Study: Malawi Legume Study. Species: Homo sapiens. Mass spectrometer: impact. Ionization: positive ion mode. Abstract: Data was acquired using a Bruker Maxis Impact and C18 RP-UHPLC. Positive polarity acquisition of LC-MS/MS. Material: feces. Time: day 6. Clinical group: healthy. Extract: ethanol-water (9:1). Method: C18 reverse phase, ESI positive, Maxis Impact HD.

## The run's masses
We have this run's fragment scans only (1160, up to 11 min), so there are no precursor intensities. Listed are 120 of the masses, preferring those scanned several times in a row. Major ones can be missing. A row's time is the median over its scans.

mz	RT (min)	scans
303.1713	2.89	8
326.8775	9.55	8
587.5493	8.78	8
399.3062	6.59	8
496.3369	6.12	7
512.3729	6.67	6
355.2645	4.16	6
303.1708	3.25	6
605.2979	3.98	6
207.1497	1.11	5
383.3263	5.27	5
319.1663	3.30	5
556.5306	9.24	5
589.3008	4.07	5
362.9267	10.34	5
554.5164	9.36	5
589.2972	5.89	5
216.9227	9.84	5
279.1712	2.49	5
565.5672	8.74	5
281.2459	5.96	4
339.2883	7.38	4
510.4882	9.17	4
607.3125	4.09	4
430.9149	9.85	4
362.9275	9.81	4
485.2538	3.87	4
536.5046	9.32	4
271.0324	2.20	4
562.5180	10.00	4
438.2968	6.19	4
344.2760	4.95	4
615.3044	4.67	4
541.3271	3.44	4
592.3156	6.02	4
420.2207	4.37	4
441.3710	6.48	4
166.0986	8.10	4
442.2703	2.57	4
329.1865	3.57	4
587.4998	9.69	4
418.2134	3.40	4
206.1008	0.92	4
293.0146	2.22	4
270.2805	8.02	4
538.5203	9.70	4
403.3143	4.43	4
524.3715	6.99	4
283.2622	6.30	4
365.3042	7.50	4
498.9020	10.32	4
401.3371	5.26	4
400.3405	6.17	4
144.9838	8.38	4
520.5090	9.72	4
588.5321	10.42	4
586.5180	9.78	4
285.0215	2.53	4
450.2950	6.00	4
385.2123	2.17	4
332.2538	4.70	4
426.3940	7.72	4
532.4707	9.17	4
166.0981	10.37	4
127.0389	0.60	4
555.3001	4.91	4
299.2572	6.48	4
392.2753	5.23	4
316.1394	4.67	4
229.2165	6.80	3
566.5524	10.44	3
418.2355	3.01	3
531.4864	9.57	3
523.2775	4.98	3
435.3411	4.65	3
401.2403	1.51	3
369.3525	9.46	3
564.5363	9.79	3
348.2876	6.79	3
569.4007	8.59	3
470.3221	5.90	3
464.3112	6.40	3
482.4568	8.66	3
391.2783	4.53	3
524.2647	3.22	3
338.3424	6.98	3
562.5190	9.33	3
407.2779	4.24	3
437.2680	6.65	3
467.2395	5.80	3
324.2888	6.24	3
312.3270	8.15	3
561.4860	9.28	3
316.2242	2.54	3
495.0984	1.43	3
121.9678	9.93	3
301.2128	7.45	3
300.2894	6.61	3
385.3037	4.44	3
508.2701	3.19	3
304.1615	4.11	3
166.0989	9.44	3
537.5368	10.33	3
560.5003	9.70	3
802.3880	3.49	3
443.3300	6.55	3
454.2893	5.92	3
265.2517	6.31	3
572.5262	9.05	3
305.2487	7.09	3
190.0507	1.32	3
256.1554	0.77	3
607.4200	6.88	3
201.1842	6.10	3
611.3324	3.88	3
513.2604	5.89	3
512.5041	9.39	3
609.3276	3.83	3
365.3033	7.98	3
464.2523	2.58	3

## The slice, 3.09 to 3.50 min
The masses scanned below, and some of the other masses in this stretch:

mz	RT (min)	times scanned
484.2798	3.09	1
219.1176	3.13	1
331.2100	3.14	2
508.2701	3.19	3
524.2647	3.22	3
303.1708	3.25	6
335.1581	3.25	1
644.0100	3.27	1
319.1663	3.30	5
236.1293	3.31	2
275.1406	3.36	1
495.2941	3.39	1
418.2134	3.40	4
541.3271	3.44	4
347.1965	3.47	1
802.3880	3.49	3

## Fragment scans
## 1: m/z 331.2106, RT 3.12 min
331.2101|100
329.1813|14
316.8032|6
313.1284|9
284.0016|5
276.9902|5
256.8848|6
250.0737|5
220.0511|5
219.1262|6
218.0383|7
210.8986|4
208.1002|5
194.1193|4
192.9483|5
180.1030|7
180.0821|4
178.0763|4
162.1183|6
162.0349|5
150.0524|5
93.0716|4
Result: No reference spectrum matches. No confident formula.

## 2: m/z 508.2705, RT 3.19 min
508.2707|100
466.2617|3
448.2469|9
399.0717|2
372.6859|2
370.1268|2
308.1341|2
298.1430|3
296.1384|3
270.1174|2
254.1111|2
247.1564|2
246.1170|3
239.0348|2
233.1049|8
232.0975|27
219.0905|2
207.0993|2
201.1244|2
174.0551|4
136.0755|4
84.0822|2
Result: Ion formula probably C30H38NO6+.
Peaks:
  136.0755 C8H10NO+
  174.0551 C10H8NO2+
  232.0975 C13H14NO3+
  298.1430 C18H20NO3+
  370.1268 C20H20NO6+ (C10H18 lost)
  448.2469 C28H34NO4+ (C2H4O2 lost)
  466.2617 C28H36NO5+ (C2H2O lost)
  508.2707 C30H38NO6+ (precursor)

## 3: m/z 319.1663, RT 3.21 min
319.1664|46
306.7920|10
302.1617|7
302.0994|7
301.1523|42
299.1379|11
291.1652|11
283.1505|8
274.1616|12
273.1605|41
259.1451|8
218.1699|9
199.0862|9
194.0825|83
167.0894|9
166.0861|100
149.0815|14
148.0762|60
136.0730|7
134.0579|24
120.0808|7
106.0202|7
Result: C17H23N2O4+; most likely C17H22N2O4 as [M+H]+. No structure assigned.
Peaks:
  120.0808 C8H10N+ (C9H13NO4 lost)
  148.0762 C9H10NO+ (C8H13NO3 lost)
  166.0861 C9H12NO2+ (C8H11NO2 lost)
  194.0825 C10H12NO3+ (C7H11NO lost)
  199.0862 C12H11N2O+ (C5H12O3 lost)
  259.1451 C15H19N2O2+ (C2H4O2 lost)
  273.1605 C16H21N2O2+ (CH2O2 lost)
  319.1664 C17H23N2O4+ (precursor)

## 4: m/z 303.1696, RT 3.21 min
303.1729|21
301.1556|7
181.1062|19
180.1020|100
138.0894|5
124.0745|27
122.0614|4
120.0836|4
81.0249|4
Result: C17H23N2O3+; most likely C17H22N2O3 as [M+H]+. No structure assigned. A better scan would help confirm this.
Peaks:
  122.0614 C7H8NO+ (C10H15NO2 lost)
  124.0745 C7H10NO+ (C10H13NO2 lost)
  180.1020 C10H14NO2+ (C7H9NO lost)
  303.1729 C17H23N2O3+ (precursor)

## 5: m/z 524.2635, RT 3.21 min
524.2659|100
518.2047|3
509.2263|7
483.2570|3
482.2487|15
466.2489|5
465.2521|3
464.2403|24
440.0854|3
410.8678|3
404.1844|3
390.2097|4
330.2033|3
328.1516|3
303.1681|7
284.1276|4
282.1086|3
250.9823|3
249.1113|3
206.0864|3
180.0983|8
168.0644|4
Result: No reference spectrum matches. Tentative formulas, best first: C23H43NO10P+ 0.12. Mass differences fit C2H4O2 to 464.2403.

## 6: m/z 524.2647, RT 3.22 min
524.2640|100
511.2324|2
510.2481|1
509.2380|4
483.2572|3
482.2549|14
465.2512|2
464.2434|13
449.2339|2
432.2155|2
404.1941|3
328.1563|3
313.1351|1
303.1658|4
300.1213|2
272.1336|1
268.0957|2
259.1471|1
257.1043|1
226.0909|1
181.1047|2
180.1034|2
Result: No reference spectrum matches. No confident formula. Mass differences fit C2H2O to 482.2549, C2H4O2 to 464.2434, C2H5NO2 to 449.2339.

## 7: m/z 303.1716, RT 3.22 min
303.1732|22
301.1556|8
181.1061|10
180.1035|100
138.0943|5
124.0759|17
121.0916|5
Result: Ion formula C17H23N2O3+; adduct and structure open. A better scan would help confirm this.

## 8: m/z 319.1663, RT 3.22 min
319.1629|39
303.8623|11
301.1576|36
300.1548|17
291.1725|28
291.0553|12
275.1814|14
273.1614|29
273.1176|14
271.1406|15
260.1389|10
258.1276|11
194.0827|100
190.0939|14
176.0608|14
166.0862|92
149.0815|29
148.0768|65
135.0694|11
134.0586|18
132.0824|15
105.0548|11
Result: C17H23N2O4+; most likely C17H22N2O4 as [M+H]+. No structure assigned.
Peaks:
  105.0548 C4H9O3+
  148.0768 C9H10NO+ (C8H13NO3 lost)
  166.0862 C9H12NO2+ (C8H11NO2 lost)
  194.0827 C10H12NO3+ (C7H11NO lost)
  273.1614 C16H21N2O2+ (CH2O2 lost)
  291.1725 C16H23N2O3+ (CO lost)
  319.1629 C17H23N2O4+ (precursor)
Possible structures for C17H22N2O4 [M+H]+ (probability):
  CCc1c(Cc2[nH]c(C(=O)O)c(C)c2CC)[nH]c(C(=O)O)c1C (0.15)
  not listed (0.85)

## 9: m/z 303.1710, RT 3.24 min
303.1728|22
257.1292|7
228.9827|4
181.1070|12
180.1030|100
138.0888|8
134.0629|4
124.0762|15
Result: C17H23N2O3+; most likely C17H22N2O3 as [M+H]+. No structure assigned.
Peaks:
  124.0762 C7H10NO+ (C10H13NO2 lost)
  180.1030 C10H14NO2+ (C7H9NO lost)
  257.1292 C15H17N2O2+ (C2H6O lost)

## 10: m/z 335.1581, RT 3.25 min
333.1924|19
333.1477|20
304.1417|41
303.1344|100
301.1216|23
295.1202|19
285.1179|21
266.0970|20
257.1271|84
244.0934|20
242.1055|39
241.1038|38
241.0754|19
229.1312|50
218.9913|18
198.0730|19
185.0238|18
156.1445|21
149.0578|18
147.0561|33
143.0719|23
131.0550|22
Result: Ion formula probably C17H23N2O5+. A better scan would help confirm this.
Peaks:
  147.0561 C8H7N2O+ (C9H16O4 lost)
  257.1271 C15H17N2O2+ (C2H6O3 lost)
  303.1344 C16H19N2O4+ (CH4O lost)

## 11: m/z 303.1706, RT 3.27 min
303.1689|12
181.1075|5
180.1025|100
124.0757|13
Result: C17H23N2O3+; most likely C17H22N2O3 as [M+H]+. No structure assigned. A better scan would help confirm this.
Peaks:
  124.0757 C7H10NO+ (C10H13NO2 lost)
  180.1025 C10H14NO2+ (C7H9NO lost)
  303.1689 C17H23N2O3+ (precursor)

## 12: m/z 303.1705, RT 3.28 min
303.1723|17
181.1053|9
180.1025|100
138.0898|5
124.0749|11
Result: Ion formula probably C17H23N2O3+.
Peaks:
  124.0749 C7H10NO+ (C10H13NO2 lost)
  180.1025 C10H14NO2+ (C7H9NO lost)
  303.1723 C17H23N2O3+ (precursor)

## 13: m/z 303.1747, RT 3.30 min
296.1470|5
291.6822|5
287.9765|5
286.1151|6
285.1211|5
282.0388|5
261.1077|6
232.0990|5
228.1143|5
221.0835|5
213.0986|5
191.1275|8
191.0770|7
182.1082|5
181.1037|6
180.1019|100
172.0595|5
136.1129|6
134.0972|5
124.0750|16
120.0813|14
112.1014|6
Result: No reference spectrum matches. Tentative formulas, best first: C14H27N2O3S+ 0.20. By mass alone: 136.1129 C9H14N+.

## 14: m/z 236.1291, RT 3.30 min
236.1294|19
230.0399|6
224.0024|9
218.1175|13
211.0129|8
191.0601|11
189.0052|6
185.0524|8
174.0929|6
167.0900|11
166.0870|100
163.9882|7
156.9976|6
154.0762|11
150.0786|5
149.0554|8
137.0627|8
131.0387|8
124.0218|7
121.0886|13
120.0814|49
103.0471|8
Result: C13H18NO3+; most likely C13H17NO3 as [M+H]+. No structure assigned.
Peaks:
  120.0814 C8H10N+ (C5H8O3 lost)
  166.0870 C9H12NO2+ (C4H6O lost)
  218.1175 C13H16NO2+ (H2O lost)
  236.1294 C13H18NO3+ (precursor)
Possible structures for C13H17NO3 [M+H]+ (probability):
  Phe-C4:0, CCCC(=O)NC(Cc1ccccc1)C(=O)O (0.44)
  2-(2-methylpropanoylamino)-3-phenylpropanoic acid, CC(C)C(=O)NC(Cc1ccccc1)C(=O)O (0.05)
  not listed (0.51)

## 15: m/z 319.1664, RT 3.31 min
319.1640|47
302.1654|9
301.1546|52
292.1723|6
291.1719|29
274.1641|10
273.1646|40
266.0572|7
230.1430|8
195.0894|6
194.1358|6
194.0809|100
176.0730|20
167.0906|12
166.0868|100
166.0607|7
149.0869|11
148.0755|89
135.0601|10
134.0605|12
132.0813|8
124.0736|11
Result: C17H23N2O4+; most likely C17H22N2O4 as [M+H]+. No structure assigned.
Peaks:
  132.0813 C9H10N+ (C8H13NO4 lost)
  134.0605 C8H8NO+ (C9H15NO3 lost)
  148.0755 C9H10NO+ (C8H13NO3 lost)
  166.0868 C9H12NO2+ (C8H11NO2 lost)
  194.0809 C10H12NO3+ (C7H11NO lost)
  291.1719 C16H23N2O3+ (CO lost)
  301.1546 C17H21N2O3+ (H2O lost)

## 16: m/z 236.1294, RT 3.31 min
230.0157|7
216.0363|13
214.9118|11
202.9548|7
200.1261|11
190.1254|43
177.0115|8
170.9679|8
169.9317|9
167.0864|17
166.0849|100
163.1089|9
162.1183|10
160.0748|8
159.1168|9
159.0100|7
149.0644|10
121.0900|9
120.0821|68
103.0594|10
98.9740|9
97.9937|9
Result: C13H18NO3+; most likely C13H17NO3 as [M+H]+. No structure assigned.

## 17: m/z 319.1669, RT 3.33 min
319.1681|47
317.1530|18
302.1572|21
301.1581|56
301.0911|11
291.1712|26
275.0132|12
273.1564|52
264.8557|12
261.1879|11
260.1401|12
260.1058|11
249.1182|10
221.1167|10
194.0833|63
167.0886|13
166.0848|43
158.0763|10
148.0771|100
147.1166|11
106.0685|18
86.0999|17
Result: Ion formula probably C17H23N2O4+. A better scan would help confirm this.

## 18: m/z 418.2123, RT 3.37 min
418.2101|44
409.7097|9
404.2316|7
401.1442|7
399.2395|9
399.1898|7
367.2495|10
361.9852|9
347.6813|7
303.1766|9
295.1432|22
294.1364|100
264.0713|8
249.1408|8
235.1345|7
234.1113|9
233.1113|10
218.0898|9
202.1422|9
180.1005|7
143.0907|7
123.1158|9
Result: Ion formula probably C25H28N3O3+.
Peaks:
  123.1158 C9H15+
  234.1113 C13H16NO3+ (C12H12N2 lost)
  235.1345 C14H19O3+ (C11H9N3 lost)
  295.1432 C18H19N2O2+ (C7H9NO lost)
  303.1766 C22H23O+ (C3H5N3O2 lost)
  418.2101 C25H28N3O3+ (precursor)

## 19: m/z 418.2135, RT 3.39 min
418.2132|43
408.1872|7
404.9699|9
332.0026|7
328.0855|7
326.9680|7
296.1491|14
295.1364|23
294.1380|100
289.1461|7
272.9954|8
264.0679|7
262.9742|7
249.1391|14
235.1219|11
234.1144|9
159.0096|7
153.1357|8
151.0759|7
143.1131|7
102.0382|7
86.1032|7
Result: C25H28N3O3+; most likely C25H27N3O3 as [M+H]+. No structure assigned. A better scan would help confirm this.
Peaks:
  151.0759 C9H11O2+
  234.1144 C13H16NO3+ (C12H12N2 lost)
  235.1219 C16H15N2+ (C9H13NO3 lost)
  249.1391 C17H17N2+ (C8H11NO3 lost)
  418.2132 C25H28N3O3+ (precursor)

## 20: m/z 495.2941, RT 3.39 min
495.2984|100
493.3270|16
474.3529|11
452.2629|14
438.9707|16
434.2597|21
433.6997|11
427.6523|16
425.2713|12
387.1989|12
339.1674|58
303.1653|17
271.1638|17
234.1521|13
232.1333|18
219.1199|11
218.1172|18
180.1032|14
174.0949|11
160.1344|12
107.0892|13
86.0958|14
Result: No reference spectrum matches. No confident formula. By mass alone: 160.1344 C8H18NO2+, 86.0958 C5H12N+. Often a marker: 86.0958 (leucine or isoleucine immonium); isomers are possible.

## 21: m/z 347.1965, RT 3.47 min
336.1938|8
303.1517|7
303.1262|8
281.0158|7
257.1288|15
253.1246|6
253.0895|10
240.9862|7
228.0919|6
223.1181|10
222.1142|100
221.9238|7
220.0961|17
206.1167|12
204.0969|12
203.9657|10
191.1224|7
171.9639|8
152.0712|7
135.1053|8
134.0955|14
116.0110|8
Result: Ion formula probably C19H27N2O4+.
Peaks:
  134.0955 C9H12N+
  152.0712 C8H10NO2+ (C11H17NO2 lost)
  206.1167 C12H16NO2+ (C7H11NO2 lost)
  220.0961 C12H14NO3+ (C7H13NO lost)
  222.1142 C12H16NO3+ (C7H11NO lost)
  257.1288 C15H17N2O2+ (C4H10O2 lost)

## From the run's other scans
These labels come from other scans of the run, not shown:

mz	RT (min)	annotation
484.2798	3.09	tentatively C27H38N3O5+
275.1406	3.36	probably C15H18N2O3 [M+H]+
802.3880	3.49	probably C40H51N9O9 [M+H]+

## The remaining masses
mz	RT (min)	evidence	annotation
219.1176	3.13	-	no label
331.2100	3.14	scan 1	no label
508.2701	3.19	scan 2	tentatively C30H38NO6+
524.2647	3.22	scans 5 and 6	no label
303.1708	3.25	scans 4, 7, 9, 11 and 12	probably C17H22N2O3 [M+H]+
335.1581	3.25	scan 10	tentatively C17H23N2O5+
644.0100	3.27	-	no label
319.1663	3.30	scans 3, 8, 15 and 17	probably C17H22N2O4 [M+H]+
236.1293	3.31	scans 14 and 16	probably C13H17NO3 [M+H]+
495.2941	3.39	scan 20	no label
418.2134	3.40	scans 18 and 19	probably C25H27N3O3 [M+H]+
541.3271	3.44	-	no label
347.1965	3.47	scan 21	tentatively C19H27N2O4+